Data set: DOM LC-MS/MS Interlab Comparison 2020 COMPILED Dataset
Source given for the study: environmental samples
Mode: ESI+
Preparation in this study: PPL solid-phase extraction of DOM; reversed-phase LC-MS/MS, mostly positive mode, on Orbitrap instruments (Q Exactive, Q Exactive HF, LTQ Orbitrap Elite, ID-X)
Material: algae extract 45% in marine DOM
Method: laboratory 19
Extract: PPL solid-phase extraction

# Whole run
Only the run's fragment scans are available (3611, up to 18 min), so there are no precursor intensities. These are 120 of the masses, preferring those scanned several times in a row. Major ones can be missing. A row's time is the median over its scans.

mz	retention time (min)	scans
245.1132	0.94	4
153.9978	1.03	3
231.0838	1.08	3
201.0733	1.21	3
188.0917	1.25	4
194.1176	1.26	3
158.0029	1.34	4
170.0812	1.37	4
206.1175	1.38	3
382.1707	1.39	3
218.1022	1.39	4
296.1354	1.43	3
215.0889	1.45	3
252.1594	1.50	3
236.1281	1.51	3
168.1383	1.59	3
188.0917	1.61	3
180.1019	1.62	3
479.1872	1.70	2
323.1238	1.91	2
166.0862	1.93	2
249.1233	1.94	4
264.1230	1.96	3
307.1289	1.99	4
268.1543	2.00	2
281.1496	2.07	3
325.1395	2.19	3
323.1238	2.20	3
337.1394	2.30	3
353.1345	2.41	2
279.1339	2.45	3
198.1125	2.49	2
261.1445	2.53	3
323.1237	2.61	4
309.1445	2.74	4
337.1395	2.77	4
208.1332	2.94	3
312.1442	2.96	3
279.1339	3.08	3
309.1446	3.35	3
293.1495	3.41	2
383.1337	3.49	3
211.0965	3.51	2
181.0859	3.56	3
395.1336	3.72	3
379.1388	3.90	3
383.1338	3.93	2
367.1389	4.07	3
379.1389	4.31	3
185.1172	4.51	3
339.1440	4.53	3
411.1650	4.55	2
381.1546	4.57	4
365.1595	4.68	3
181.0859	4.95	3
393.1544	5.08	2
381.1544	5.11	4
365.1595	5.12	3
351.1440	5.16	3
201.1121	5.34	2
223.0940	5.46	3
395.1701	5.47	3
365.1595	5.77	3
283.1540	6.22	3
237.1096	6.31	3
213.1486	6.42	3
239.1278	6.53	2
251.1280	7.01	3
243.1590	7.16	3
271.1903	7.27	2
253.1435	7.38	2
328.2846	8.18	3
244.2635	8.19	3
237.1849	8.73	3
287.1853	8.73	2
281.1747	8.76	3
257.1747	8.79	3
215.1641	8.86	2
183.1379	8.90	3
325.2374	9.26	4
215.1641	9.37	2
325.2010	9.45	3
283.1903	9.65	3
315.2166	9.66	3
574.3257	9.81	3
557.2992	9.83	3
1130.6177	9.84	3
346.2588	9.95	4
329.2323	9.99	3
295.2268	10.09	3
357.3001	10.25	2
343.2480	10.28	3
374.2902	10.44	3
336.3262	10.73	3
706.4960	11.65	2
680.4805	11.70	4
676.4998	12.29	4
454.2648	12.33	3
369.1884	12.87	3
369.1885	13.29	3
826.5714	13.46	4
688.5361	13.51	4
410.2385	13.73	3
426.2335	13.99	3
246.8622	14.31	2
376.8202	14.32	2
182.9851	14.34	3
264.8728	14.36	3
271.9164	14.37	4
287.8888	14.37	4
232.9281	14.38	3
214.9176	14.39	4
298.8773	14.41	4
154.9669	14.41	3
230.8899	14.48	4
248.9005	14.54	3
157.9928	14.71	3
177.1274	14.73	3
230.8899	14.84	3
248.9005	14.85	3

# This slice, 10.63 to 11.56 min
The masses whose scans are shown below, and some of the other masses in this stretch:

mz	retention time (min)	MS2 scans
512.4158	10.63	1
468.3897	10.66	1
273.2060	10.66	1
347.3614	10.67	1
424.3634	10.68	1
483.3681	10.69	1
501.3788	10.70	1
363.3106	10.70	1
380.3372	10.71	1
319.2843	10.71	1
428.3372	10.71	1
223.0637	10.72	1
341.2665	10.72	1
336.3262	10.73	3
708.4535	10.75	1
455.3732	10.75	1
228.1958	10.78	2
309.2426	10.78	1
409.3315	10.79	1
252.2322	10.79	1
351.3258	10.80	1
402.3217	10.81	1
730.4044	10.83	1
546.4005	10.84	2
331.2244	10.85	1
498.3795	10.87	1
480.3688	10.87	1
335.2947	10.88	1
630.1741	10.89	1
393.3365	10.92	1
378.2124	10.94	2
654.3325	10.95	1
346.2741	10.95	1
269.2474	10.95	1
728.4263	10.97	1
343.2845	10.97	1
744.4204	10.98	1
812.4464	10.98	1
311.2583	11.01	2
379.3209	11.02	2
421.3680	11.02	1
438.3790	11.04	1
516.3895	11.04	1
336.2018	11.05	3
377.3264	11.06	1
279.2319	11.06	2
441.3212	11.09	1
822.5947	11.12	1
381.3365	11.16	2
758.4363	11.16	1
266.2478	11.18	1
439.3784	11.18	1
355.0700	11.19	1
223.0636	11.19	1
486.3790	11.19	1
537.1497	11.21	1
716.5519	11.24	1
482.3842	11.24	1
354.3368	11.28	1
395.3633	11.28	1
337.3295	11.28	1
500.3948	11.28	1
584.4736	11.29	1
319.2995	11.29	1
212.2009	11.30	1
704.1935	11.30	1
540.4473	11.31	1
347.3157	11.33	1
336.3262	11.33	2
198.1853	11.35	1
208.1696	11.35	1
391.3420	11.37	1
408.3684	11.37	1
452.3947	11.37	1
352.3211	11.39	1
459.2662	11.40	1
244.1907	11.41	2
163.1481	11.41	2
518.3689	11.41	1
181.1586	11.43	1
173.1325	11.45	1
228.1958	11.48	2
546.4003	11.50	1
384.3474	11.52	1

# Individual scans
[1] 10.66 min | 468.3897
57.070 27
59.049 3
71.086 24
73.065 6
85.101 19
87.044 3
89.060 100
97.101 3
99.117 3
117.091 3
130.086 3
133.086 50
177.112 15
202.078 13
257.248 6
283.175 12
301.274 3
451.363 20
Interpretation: Tentatively Hexaethylene glycol monododecyl ether, CCCCCCCCCCCCOCCOCCOCCOCCOCCOCCO or a related isomer (C24H50O7, [M+NH4]+).
Peaks:
  m/z 451.363 C24H51O7+ (loss of NH3)
  m/z 283.175 C12H27O7+
  m/z 257.248 C16H33O2+
  m/z 85.101 C6H13+
  m/z 73.065 C4H9O+
  m/z 71.086 C5H11+
  m/z 57.070 C4H9+

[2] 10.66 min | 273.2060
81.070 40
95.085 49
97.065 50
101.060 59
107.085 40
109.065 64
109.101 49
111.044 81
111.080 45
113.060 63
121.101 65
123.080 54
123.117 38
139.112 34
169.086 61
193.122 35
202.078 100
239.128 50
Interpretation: Likely formula C15H28O4 ([M+H]+, ion C15H29O4+).
Peaks:
  m/z 193.122 C12H17O2+
  m/z 139.112 C9H15O+
  m/z 113.060 C6H9O2+
  m/z 111.080 C7H11O+
  m/z 111.044 C6H7O2+
  m/z 109.101 C8H13+
  m/z 109.065 C7H9O+
  m/z 107.085 C8H11+
  m/z 101.060 C5H9O2+
  m/z 97.065 C6H9O+
  m/z 95.085 C7H11+
  m/z 81.070 C6H9+

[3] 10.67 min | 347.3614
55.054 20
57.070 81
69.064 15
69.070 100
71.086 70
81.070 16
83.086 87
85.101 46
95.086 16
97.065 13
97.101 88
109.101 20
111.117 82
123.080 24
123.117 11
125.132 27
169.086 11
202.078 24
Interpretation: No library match. Formula: undetermined. Low-mass fragments fit 125.132 C9H17+, 111.117 C8H15+, 109.101 C8H13+, 97.101 C7H13+, 97.065 C6H9O+, 95.086 C7H11+, 85.101 C6H13+, 83.086 C6H11+, 81.070 C6H9+, 71.086 C5H11+, 69.070 C5H9+, 57.070 C4H9+, 55.054 C4H7+.

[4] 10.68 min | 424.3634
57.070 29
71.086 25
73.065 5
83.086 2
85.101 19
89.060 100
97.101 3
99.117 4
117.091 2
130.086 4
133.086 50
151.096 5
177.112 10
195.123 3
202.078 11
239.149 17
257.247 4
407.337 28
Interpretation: [M+NH4]+ of C22H46O6; probably Laureth-5, CCCCCCCCCCCCOCCOCCOCCOCCOCCO or a near isomer.
Peaks:
  m/z 407.337 C22H47O6+ (loss of NH3)
  m/z 239.149 C10H23O6+
  m/z 151.096 C6H15O4+
  m/z 85.101 C6H13+
  m/z 73.065 C4H9O+
  m/z 71.086 C5H11+
  m/z 57.070 C4H9+

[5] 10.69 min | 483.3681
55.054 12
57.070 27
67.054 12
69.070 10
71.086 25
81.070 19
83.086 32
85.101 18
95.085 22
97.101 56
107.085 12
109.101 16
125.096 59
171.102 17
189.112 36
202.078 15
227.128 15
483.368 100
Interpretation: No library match. Tentative formulas, best first: C28H51O6+, score 0.89. If right, neutral C28H50O6, [M+H]+. Assuming C28H51O6+: assigned product ions: 227.128 C12H19O4+, 189.112 C9H17O4+, 171.102 C9H15O3+, 125.096 C8H13O+, 109.101 C8H13+, 107.085 C8H11+, 97.101 C7H13+, 95.085 C7H11+, 85.101 C6H13+, 83.086 C6H11+, 81.070 C6H9+, 71.086 C5H11+, 69.070 C5H9+, 67.054 C5H7+, 57.070 C4H9+, 55.054 C4H7+.

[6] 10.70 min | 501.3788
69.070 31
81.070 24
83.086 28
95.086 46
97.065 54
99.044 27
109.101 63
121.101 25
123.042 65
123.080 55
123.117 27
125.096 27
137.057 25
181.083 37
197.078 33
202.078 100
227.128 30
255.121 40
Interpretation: Ion formula C28H53O7+; adduct and structure open. Likely class: Glycerolipids. A better scan would help confirm this.
Peaks:
  m/z 227.128 C12H19O4+
  m/z 125.096 C8H13O+
  m/z 109.101 C8H13+
  m/z 99.044 C5H7O2+
  m/z 97.065 C6H9O+
  m/z 95.086 C7H11+
  m/z 83.086 C6H11+
  m/z 81.070 C6H9+
  m/z 69.070 C5H9+

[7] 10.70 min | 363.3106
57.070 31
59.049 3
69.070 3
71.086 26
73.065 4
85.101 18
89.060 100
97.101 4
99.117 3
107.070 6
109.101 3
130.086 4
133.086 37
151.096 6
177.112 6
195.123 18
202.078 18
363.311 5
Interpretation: C20H42O5, [M+H]+: 3,6,9,12-Tetraoxatetracosan-1-ol or an isomer (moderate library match). C(CO)OCCOCCOCCOCCCCCCCCCCCC Chain isomers are possible.
Peaks:
  m/z 363.311 C20H43O5+ (precursor)
  m/z 195.123 C8H19O5+
  m/z 151.096 C6H15O4+
  m/z 107.070 C4H11O3+
  m/z 99.117 C7H15+
  m/z 97.101 C7H13+
  m/z 85.101 C6H13+
  m/z 73.065 C4H9O+
  m/z 71.086 C5H11+
  m/z 69.070 C5H9+
  m/z 57.070 C4H9+

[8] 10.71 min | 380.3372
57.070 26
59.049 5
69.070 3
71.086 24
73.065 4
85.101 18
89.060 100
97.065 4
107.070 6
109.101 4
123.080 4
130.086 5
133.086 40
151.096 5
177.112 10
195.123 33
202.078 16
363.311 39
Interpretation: Appears at about the same time as scan 7, and together they fit one molecule, C20H42O5, as [M+H]+ there and [M+NH4]+ here. Tentatively 3,6,9,12-Tetraoxatetracosan-1-ol, CCCCCCCCCCCCOCCOCCOCCOCCO or a related isomer (C20H42O5, [M+NH4]+).
Peaks:
  m/z 363.311 C20H43O5+ (loss of NH3)
  m/z 195.123 C8H19O5+
  m/z 151.096 C6H15O4+
  m/z 107.070 C4H11O3+
  m/z 97.065 C6H9O+
  m/z 85.101 C6H13+
  m/z 71.086 C5H11+
  m/z 59.049 C3H7O+
  m/z 57.070 C4H9+

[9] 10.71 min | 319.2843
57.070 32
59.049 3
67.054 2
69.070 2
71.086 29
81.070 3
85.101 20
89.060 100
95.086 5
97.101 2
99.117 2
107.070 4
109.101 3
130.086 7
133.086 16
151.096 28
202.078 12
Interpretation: Putatively Triethylene Glycol Monododecyl Ether (C18H38O4, [M+H]+): CCCCCCCCCCCCOCCOCCOCCO The spectrum does not place double bonds or branches.
Peaks:
  m/z 151.096 C6H15O4+
  m/z 107.070 C4H11O3+
  m/z 99.117 C7H15+
  m/z 97.101 C7H13+
  m/z 85.101 C6H13+
  m/z 71.086 C5H11+
  m/z 57.070 C4H9+

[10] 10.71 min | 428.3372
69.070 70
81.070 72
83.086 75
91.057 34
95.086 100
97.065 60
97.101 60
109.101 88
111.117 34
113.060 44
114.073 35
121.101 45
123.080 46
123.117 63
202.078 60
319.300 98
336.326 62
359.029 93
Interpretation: Best ion formula, uncertain: C24H46NO5+.
Peaks:
  m/z 336.326 C22H42NO+ (loss of C2H4O4)
  m/z 319.300 C22H39O+
  m/z 113.060 C6H9O2+
  m/z 111.117 C8H15+
  m/z 109.101 C8H13+
  m/z 97.101 C7H13+
  m/z 97.065 C6H9O+
  m/z 95.086 C7H11+
  m/z 83.086 C6H11+
  m/z 81.070 C6H9+
  m/z 69.070 C5H9+

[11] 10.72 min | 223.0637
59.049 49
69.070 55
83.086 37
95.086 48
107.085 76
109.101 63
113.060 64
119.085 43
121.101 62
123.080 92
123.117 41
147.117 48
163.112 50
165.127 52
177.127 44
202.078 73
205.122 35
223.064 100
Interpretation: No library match. Formula: undetermined. Low-mass fragments fit 119.085 C9H11+, 113.060 C6H9O2+, 107.085 C8H11+, 95.086 C7H11+, 83.086 C6H11+, 69.070 C5H9+, 59.049 C3H7O+.

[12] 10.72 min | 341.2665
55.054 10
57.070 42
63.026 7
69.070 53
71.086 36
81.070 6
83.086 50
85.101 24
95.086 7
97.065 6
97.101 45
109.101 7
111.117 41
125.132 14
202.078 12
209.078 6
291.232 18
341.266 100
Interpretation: Appears at about the same time as scan 9, and the two masses fit one molecule, C18H38O4, as [M+H]+ there and [M+Na]+ here. Tentatively Triethylene Glycol Monododecyl Ether, CCCCCCCCCCCCOCCOCCOCCO or a related isomer (C18H38O4, [M+Na]+). Another ion of the same compound would help confirm this.
Peaks:
  m/z 341.266 C18H38NaO4+ (precursor)
  m/z 125.132 C9H17+
  m/z 111.117 C8H15+
  m/z 109.101 C8H13+
  m/z 97.101 C7H13+
  m/z 97.065 C6H9O+
  m/z 95.086 C7H11+
  m/z 85.101 C6H13+
  m/z 83.086 C6H11+
  m/z 81.070 C6H9+
  m/z 71.086 C5H11+
  m/z 69.070 C5H9+
  m/z 57.070 C4H9+
  m/z 55.054 C4H7+

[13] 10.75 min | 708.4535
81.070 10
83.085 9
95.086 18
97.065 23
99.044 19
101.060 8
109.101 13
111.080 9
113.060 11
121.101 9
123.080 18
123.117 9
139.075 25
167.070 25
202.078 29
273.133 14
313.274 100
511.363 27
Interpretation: Likely formula C35H62O13 ([M+NH4]+, ion C35H66NO13+).
Peaks:
  m/z 511.363 C29H51O7+
  m/z 313.274 C19H37O3+
  m/z 273.133 C13H21O6+
  m/z 167.070 C9H11O3+
  m/z 139.075 C8H11O2+
  m/z 113.060 C6H9O2+
  m/z 111.080 C7H11O+
  m/z 109.101 C8H13+
  m/z 101.060 C5H9O2+
  m/z 99.044 C5H7O2+
  m/z 97.065 C6H9O+
  m/z 95.086 C7H11+
  m/z 83.085 C6H11+
  m/z 81.070 C6H9+

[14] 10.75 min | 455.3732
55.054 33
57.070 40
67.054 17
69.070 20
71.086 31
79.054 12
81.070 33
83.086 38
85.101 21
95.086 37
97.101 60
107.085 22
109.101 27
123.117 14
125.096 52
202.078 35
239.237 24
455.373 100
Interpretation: Best ion formula, uncertain: C27H51O5+.
Peaks:
  m/z 455.373 C27H51O5+ (precursor)
  m/z 239.237 C16H31O+
  m/z 125.096 C8H13O+
  m/z 109.101 C8H13+
  m/z 107.085 C8H11+
  m/z 97.101 C7H13+
  m/z 95.086 C7H11+
  m/z 85.101 C6H13+
  m/z 83.086 C6H11+
  m/z 81.070 C6H9+
  m/z 79.054 C6H7+
  m/z 71.086 C5H11+
  m/z 69.070 C5H9+
  m/z 67.054 C5H7+
  m/z 57.070 C4H9+
  m/z 55.054 C4H7+

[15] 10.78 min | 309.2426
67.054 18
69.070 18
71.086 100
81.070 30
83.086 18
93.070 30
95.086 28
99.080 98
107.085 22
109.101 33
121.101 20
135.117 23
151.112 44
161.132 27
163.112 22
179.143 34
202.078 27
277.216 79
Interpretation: A weak lead: FA 18:3;O methyl ester, C19H32O3, [M+H]+.
Peaks:
  m/z 277.216 C18H29O2+ (loss of CH4O)
  m/z 179.143 C12H19O+
  m/z 163.112 C11H15O+
  m/z 161.132 C12H17+
  m/z 151.112 C10H15O+
  m/z 135.117 C10H15+
  m/z 109.101 C8H13+
  m/z 107.085 C8H11+
  m/z 99.080 C6H11O+
  m/z 95.086 C7H11+
  m/z 93.070 C7H9+
  m/z 83.086 C6H11+
  m/z 81.070 C6H9+
  m/z 71.086 C5H11+
  m/z 69.070 C5H9+
  m/z 67.054 C5H7+

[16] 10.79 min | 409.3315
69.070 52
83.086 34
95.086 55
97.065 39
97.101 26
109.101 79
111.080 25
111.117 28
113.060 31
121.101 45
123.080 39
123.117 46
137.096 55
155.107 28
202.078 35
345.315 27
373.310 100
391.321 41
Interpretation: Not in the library, but it fragments like tCFA15 (CC1=C(CCCCCCCCCCCCCCCO)C(C)(C)CCC1=O) offset by +43.9898 = +CO2. That gives C25H44O4 ([M+H]+). The scaffold is a hypothesis.
Peaks:
  m/z 391.321 C25H43O3+ (loss of H2O)
  m/z 373.310 C25H41O2+ (loss of 2 H2O)
  m/z 155.107 C9H15O2+
  m/z 113.060 C6H9O2+
  m/z 111.117 C8H15+
  m/z 111.080 C7H11O+
  m/z 109.101 C8H13+
  m/z 97.101 C7H13+
  m/z 97.065 C6H9O+
  m/z 95.086 C7H11+
  m/z 83.086 C6H11+
  m/z 69.070 C5H9+

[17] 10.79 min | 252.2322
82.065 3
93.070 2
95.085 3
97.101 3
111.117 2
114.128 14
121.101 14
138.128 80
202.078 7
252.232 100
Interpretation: Ion formula C16H30NO+; adduct and structure open.
Peaks:
  m/z 252.232 C16H30NO+ (precursor)
  m/z 138.128 C9H16N+
  m/z 114.128 C7H16N+

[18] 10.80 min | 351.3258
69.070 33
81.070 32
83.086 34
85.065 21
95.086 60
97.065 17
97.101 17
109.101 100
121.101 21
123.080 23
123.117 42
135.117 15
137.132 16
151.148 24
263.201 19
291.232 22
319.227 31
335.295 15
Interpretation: Likely formula C23H42O2 ([M+H]+, ion C23H43O2+).
Peaks:
  m/z 335.295 C22H39O2+ (loss of CH4)
  m/z 151.148 C11H19+
  m/z 137.132 C10H17+
  m/z 135.117 C10H15+
  m/z 109.101 C8H13+
  m/z 97.101 C7H13+
  m/z 97.065 C6H9O+
  m/z 95.086 C7H11+
  m/z 85.065 C5H9O+
  m/z 83.086 C6H11+
  m/z 81.070 C6H9+
  m/z 69.070 C5H9+

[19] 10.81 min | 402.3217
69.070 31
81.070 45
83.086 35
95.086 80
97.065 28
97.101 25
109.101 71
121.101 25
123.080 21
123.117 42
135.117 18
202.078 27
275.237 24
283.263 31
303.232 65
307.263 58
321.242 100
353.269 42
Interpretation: Likely formula C22H40O5 ([M+NH4]+, ion C22H44NO5+).
Peaks:
  m/z 353.269 C21H37O4+
  m/z 321.242 C20H33O3+
  m/z 307.263 C20H35O2+
  m/z 303.232 C20H31O2+
  m/z 283.263 C18H35O2+
  m/z 275.237 C19H31O+
  m/z 135.117 C10H15+
  m/z 109.101 C8H13+
  m/z 97.101 C7H13+
  m/z 97.065 C6H9O+
  m/z 95.086 C7H11+
  m/z 83.086 C6H11+
  m/z 81.070 C6H9+
  m/z 69.070 C5H9+

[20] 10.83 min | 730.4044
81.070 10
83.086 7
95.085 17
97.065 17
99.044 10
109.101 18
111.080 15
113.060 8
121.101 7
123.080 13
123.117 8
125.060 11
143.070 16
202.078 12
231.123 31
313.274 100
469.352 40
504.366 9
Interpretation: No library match. Formula: undetermined. Low-mass fragments fit 143.070 C7H11O3+, 125.060 C7H9O2+, 113.060 C6H9O2+, 111.080 C7H11O+, 109.101 C8H13+, 99.044 C5H7O2+, 97.065 C6H9O+, 95.085 C7H11+, 83.086 C6H11+, 81.070 C6H9+.

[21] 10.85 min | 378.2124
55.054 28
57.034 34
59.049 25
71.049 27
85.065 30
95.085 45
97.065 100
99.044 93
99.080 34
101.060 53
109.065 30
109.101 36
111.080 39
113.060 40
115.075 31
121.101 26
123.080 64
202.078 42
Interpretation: Ion formula C17H32NO8+; adduct and structure open.
Peaks:
  m/z 115.075 C6H11O2+
  m/z 113.060 C6H9O2+
  m/z 111.080 C7H11O+
  m/z 109.101 C8H13+
  m/z 109.065 C7H9O+
  m/z 101.060 C5H9O2+
  m/z 99.080 C6H11O+
  m/z 99.044 C5H7O2+
  m/z 97.065 C6H9O+
  m/z 95.085 C7H11+
  m/z 85.065 C5H9O+
  m/z 71.049 C4H7O+
  m/z 59.049 C3H7O+
  m/z 57.034 C3H5O+
  m/z 55.054 C4H7+
Candidates for C17H28O8 [M+NH4]+, with the chance of each:
  C(OCC(COCC1CO1)(COCC1CO1)COCC1CO1)C1CO1 0.13
  other 0.87

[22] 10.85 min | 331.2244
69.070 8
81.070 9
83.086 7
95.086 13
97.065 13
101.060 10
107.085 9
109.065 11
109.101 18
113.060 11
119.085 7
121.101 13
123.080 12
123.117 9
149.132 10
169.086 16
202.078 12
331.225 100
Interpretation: Comes out with scan 15, and together they fit one molecule, C19H32O3, as [M+H]+ there and [M+Na]+ here. So this ion is probably C19H32NaO3+.
Peaks:
  m/z 331.225 C19H32NaO3+ (precursor)
  m/z 169.086 C9H13O3+
  m/z 149.132 C11H17+
  m/z 119.085 C9H11+
  m/z 113.060 C6H9O2+
  m/z 109.101 C8H13+
  m/z 109.065 C7H9O+
  m/z 107.085 C8H11+
  m/z 101.060 C5H9O2+
  m/z 97.065 C6H9O+
  m/z 95.086 C7H11+
  m/z 83.086 C6H11+
  m/z 81.070 C6H9+
  m/z 69.070 C5H9+

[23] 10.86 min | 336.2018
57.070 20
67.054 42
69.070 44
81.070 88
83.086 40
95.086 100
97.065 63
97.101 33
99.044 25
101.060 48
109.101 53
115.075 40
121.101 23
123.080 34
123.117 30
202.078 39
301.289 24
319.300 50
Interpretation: Likely formula C15H26O7 ([M+NH4]+, ion C15H30NO7+).
Peaks:
  m/z 115.075 C6H11O2+
  m/z 109.101 C8H13+
  m/z 101.060 C5H9O2+
  m/z 99.044 C5H7O2+
  m/z 97.101 C7H13+
  m/z 97.065 C6H9O+
  m/z 95.086 C7H11+
  m/z 83.086 C6H11+
  m/z 81.070 C6H9+
  m/z 69.070 C5H9+
  m/z 67.054 C5H7+
  m/z 57.070 C4H9+

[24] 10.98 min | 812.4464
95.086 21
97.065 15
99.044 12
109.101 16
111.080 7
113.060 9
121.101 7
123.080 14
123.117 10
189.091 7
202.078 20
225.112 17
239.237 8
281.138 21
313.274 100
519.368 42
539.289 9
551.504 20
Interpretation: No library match. Formula: undetermined. Low-mass fragments fit 113.060 C6H9O2+, 111.080 C7H11O+, 109.101 C8H13+, 99.044 C5H7O2+, 97.065 C6H9O+, 95.086 C7H11+.

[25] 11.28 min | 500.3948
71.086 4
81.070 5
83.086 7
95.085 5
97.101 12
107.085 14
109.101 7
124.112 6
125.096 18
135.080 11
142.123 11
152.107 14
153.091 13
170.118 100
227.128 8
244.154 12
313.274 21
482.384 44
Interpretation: Likely formula C28H53NO6 ([M+H]+, ion C28H54NO6+).
Peaks:
  m/z 482.384 C28H52NO5+ (loss of H2O)
  m/z 313.274 C19H37O3+
  m/z 244.154 C12H22NO4+
  m/z 227.128 C12H19O4+
  m/z 170.118 C9H16NO2+
  m/z 153.091 C9H13O2+
  m/z 152.107 C9H14NO+
  m/z 142.123 C8H16NO+
  m/z 135.080 C9H11O+
  m/z 125.096 C8H13O+
  m/z 124.112 C8H14N+
  m/z 109.101 C8H13+
  m/z 107.085 C8H11+
  m/z 97.101 C7H13+
  m/z 95.085 C7H11+
  m/z 83.086 C6H11+
  m/z 81.070 C6H9+
  m/z 71.086 C5H11+

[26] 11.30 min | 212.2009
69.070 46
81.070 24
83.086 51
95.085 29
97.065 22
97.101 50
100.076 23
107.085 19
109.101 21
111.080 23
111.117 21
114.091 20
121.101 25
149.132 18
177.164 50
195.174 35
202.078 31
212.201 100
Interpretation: Ion formula C13H26NO+; adduct and structure open. May be an in-source fragment.
Peaks:
  m/z 212.201 C13H26NO+ (precursor)
  m/z 195.174 C13H23O+ (loss of NH3)
  m/z 177.164 C13H21+ (loss of H2O + NH3)
  m/z 149.132 C11H17+
  m/z 114.091 C6H12NO+ (loss of C7H14)
  m/z 111.117 C8H15+
  m/z 111.080 C7H11O+
  m/z 109.101 C8H13+
  m/z 107.085 C8H11+
  m/z 100.076 C5H10NO+
  m/z 97.101 C7H13+
  m/z 97.065 C6H9O+
  m/z 95.085 C7H11+
  m/z 83.086 C6H11+
  m/z 81.070 C6H9+
  m/z 69.070 C5H9+

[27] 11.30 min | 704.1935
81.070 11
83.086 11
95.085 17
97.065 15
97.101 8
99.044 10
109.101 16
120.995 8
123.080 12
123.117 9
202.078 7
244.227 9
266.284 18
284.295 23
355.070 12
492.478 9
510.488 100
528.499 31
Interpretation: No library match. Formula: undetermined. Low-mass fragments fit 109.101 C8H13+, 99.044 C5H7O2+, 97.101 C7H13+, 97.065 C6H9O+, 95.085 C7H11+, 83.086 C6H11+, 81.070 C6H9+.

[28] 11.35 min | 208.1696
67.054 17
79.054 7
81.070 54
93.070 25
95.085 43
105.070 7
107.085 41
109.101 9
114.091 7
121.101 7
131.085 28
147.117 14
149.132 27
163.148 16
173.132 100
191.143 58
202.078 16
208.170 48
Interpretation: Ion formula C13H22NO+; adduct and structure open.
Peaks:
  m/z 208.170 C13H22NO+ (precursor)
  m/z 191.143 C13H19O+ (loss of NH3)
  m/z 173.132 C13H17+ (loss of H2O + NH3)
  m/z 163.148 C12H19+ (loss of CH3NO)
  m/z 149.132 C11H17+ (loss of C2H5NO)
  m/z 147.117 C11H15+ (loss of C2H7NO)
  m/z 131.085 C10H11+
  m/z 114.091 C6H12NO+ (loss of C7H10)
  m/z 109.101 C8H13+ (loss of C5H9NO)
  m/z 107.085 C8H11+
  m/z 105.070 C8H9+
  m/z 95.085 C7H11+
  m/z 93.070 C7H9+
  m/z 81.070 C6H9+
  m/z 79.054 C6H7+
  m/z 67.054 C5H7+

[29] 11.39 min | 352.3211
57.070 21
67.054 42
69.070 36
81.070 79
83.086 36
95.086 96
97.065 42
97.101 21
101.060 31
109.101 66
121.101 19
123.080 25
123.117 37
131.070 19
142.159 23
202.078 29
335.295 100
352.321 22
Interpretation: Ion formula C22H42NO2+; adduct and structure open.
Peaks:
  m/z 352.321 C22H42NO2+ (precursor)
  m/z 335.295 C22H39O2+ (loss of NH3)
  m/z 109.101 C8H13+
  m/z 101.060 C5H9O2+
  m/z 97.101 C7H13+
  m/z 97.065 C6H9O+
  m/z 95.086 C7H11+
  m/z 83.086 C6H11+
  m/z 81.070 C6H9+
  m/z 69.070 C5H9+
  m/z 67.054 C5H7+
  m/z 57.070 C4H9+

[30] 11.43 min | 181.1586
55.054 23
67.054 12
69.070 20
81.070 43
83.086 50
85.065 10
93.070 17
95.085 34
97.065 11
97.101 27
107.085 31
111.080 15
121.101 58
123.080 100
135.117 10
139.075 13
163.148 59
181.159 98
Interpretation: Ion formula C12H21O+; adduct and structure open.
Peaks:
  m/z 181.159 C12H21O+ (precursor)
  m/z 163.148 C12H19+ (loss of H2O)
  m/z 135.117 C10H15+ (loss of C2H6O)
  m/z 111.080 C7H11O+ (loss of C5H10)
  m/z 107.085 C8H11+ (loss of C4H10O)
  m/z 97.101 C7H13+ (loss of C5H8O)
  m/z 97.065 C6H9O+ (loss of C6H12)
  m/z 95.085 C7H11+ (loss of C5H10O)
  m/z 93.070 C7H9+ (loss of C5H12O)
  m/z 85.065 C5H9O+ (loss of C7H12)
  m/z 83.086 C6H11+ (loss of C6H10O)
  m/z 81.070 C6H9+
  m/z 69.070 C5H9+
  m/z 67.054 C5H7+
  m/z 55.054 C4H7+

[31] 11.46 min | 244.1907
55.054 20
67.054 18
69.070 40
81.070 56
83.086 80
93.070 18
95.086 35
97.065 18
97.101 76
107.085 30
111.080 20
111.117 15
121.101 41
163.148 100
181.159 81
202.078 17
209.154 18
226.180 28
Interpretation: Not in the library, but it fragments like Brassylic acid (O=C(O)CCCCCCCCCCCC(=O)O) offset by -0.9840 = +HN -O. Formula C13H25NO3, [M+H]+. Reads as O replaced by NH (such as acid to amide). The link is tentative.
Peaks:
  m/z 226.180 C13H24NO2+ (loss of H2O)
  m/z 209.154 C13H21O2+ (loss of H2O + NH3)
  m/z 181.159 C12H21O+ (loss of CH5NO2)
  m/z 163.148 C12H19+
  m/z 111.080 C7H11O+
  m/z 107.085 C8H11+
  m/z 97.101 C7H13+
  m/z 97.065 C6H9O+
  m/z 95.086 C7H11+
  m/z 93.070 C7H9+
  m/z 83.086 C6H11+
  m/z 81.070 C6H9+
  m/z 69.070 C5H9+
  m/z 67.054 C5H7+
  m/z 55.054 C4H7+

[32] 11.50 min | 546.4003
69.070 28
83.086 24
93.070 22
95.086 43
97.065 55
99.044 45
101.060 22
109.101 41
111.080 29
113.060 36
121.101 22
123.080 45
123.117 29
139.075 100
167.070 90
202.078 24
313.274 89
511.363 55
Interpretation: Likely formula C29H52O8 ([M+NH4]+, ion C29H56NO8+).
Peaks:
  m/z 511.363 C29H51O7+ (loss of H2O + NH3)
  m/z 313.274 C19H37O3+
  m/z 167.070 C9H11O3+
  m/z 139.075 C8H11O2+
  m/z 113.060 C6H9O2+
  m/z 111.080 C7H11O+
  m/z 109.101 C8H13+
  m/z 101.060 C5H9O2+
  m/z 99.044 C5H7O2+
  m/z 97.065 C6H9O+
  m/z 95.086 C7H11+
  m/z 93.070 C7H9+
  m/z 83.086 C6H11+
  m/z 69.070 C5H9+

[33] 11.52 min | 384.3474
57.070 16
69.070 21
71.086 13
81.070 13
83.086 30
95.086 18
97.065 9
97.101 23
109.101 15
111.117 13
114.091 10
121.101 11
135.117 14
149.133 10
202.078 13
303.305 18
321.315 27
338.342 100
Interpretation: Likely formula C23H45NO3 ([M+H]+, ion C23H46NO3+).
Peaks:
  m/z 338.342 C22H44NO+ (loss of CH2O2)
  m/z 321.315 C22H41O+ (loss of CH5NO2)
  m/z 303.305 C22H39+
  m/z 149.133 C11H17+
  m/z 135.117 C10H15+
  m/z 114.091 C6H12NO+
  m/z 111.117 C8H15+
  m/z 109.101 C8H13+
  m/z 97.101 C7H13+
  m/z 97.065 C6H9O+
  m/z 95.086 C7H11+
  m/z 83.086 C6H11+
  m/z 81.070 C6H9+
  m/z 71.086 C5H11+
  m/z 69.070 C5H9+
  m/z 57.070 C4H9+
Candidates for C23H45NO3 [M+H]+, with the chance of each:
  23-amino-23-oxotricosanoic acid, NC(=O)CCCCCCCCCCCCCCCCCCCCCC(=O)O 0.14
  other 0.86

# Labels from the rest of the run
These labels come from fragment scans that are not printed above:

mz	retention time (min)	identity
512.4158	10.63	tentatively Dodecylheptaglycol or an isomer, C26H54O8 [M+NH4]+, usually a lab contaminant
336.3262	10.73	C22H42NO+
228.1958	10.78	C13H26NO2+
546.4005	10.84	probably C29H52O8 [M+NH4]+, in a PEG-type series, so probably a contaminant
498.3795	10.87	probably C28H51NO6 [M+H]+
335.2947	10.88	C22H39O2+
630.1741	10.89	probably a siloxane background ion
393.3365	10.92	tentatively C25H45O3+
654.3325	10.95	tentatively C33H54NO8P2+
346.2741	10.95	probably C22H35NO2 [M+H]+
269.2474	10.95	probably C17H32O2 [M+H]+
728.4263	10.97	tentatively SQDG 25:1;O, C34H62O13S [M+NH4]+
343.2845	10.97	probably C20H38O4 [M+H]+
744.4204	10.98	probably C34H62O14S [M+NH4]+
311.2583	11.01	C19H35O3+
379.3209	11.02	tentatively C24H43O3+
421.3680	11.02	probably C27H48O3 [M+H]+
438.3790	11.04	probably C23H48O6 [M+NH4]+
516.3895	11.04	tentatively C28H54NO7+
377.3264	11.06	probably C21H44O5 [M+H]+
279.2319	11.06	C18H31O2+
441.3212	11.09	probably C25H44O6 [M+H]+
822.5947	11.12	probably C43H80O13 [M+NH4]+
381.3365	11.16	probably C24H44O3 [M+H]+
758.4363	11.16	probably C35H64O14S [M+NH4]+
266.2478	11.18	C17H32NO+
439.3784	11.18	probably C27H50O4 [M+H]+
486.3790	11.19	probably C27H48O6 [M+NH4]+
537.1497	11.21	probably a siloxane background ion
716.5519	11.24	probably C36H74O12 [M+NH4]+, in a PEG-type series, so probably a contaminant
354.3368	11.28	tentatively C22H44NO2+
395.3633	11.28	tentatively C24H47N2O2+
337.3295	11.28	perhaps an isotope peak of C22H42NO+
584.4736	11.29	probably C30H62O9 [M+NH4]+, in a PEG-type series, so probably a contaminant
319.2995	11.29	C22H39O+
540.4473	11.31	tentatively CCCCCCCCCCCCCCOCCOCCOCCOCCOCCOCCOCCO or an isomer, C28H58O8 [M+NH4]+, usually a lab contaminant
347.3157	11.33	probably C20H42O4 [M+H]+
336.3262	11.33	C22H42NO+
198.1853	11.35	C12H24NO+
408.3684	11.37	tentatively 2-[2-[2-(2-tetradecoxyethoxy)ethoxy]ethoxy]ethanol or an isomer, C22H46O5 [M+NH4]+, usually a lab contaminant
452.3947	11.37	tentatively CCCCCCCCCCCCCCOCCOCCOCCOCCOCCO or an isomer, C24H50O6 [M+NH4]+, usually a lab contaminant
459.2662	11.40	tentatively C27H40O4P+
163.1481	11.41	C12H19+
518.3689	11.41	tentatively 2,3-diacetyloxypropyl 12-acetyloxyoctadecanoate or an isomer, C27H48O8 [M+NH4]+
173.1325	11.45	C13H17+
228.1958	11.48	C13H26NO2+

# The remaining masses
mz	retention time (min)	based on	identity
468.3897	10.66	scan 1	tentatively Hexaethylene glycol monododecyl ether or an isomer, C24H50O7 [M+NH4]+, usually a lab contaminant
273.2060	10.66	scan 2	probably C15H28O4 [M+H]+
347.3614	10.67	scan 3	not assigned
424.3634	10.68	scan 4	likely Laureth-5 or an isomer, C22H46O6 [M+NH4]+, usually a lab contaminant
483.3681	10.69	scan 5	not assigned
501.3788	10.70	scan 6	probably C28H53O7+
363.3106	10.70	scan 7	tentatively 3,6,9,12-Tetraoxatetracosan-1-ol or an isomer, C20H42O5 [M+H]+, usually a lab contaminant
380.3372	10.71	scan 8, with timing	probably [M+NH4]+ of the molecule that gives 363.3106 (tentatively 3,6,9,12-Tetraoxatetracosan-1-ol or an isomer), usually a lab contaminant
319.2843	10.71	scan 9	putatively Triethylene Glycol Monododecyl Ether or an isomer, C18H38O4 [M+H]+, usually a lab contaminant
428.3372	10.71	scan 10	tentatively C24H46NO5+
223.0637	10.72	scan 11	not assigned
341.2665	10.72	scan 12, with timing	probably [M+Na]+ of the molecule that gives 319.2843 (putatively Triethylene Glycol Monododecyl Ether or an isomer), usually a lab contaminant
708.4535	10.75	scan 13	probably C35H62O13 [M+NH4]+
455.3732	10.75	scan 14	tentatively C27H51O5+
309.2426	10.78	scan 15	tentatively FA 18:3;O methyl ester, C19H32O3 [M+H]+
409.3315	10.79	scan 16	probably C25H44O4 [M+H]+
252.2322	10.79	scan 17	C16H30NO+
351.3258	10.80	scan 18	probably C23H42O2 [M+H]+
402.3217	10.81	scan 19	probably C22H40O5 [M+NH4]+
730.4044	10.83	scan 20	not assigned
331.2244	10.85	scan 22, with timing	probably [M+Na]+ of the molecule that gives 309.2426 (tentatively FA 18:3;O methyl ester)
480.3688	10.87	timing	probably [M+H-H2O]+ of the molecule that gives 498.3795 (C28H51NO6)
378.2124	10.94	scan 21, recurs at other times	C17H32NO8+ (perhaps background, or a peak's tail)
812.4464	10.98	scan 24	not assigned
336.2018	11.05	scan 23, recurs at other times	probably C15H26O7 [M+NH4]+ (perhaps background, or a peak's tail)
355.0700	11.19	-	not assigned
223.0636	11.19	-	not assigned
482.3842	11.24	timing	probably [M+H-H2O]+ of the molecule that gives 500.3948 (C28H53NO6)
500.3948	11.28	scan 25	probably C28H53NO6 [M+H]+
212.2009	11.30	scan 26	C13H26NO+
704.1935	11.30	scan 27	not assigned
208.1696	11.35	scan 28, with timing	probably [M+H-2H2O]+ of the molecule that gives 244.1907 (C13H25NO3)
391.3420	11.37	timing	probably [M+H]+ of the molecule that gives 408.3684 (C22H46O5), usually a lab contaminant
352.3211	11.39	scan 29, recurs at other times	C22H42NO2+ (perhaps background, or a peak's tail)
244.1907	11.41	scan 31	probably C13H25NO3 [M+H]+
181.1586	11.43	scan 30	C12H21O+
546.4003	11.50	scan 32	probably C29H52O8 [M+NH4]+
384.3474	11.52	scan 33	probably C23H45NO3 [M+H]+

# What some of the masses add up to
- At 10.70 min, 2 masses probably come from one molecule, tentatively 3,6,9,12-Tetraoxatetracosan-1-ol or an isomer (C20H42O5), usually a lab contaminant: 363.3106 [M+H]+ and 380.3372 [M+NH4]+.
- At 10.71 min, 2 masses probably come from one molecule, putatively Triethylene Glycol Monododecyl Ether or an isomer (C18H38O4), usually a lab contaminant: 319.2843 [M+H]+ and 341.2665 [M+Na]+.
- At 10.78 min, 2 masses probably come from one molecule, tentatively FA 18:3;O methyl ester (C19H32O3): 309.2426 [M+H]+ and 331.2244 [M+Na]+.
- At 10.87 min, 2 masses probably come from one molecule, C28H51NO6: 498.3795 [M+H]+ and 480.3688 [M+H-H2O]+.
- At 11.28 min, 2 masses probably come from one molecule, C28H53NO6: 500.3948 [M+H]+ and 482.3842 [M+H-H2O]+.
- At 11.37 min, 2 masses probably come from one molecule, tentatively 2-[2-[2-(2-tetradecoxyethoxy)ethoxy]ethoxy]ethanol or an isomer (C22H46O5), usually a lab contaminant: 408.3684 [M+NH4]+ and 391.3420 [M+H]+.
- At 11.41 min, 2 masses probably come from one molecule, C13H25NO3: 244.1907 [M+H]+ and 208.1696 [M+H-2H2O]+.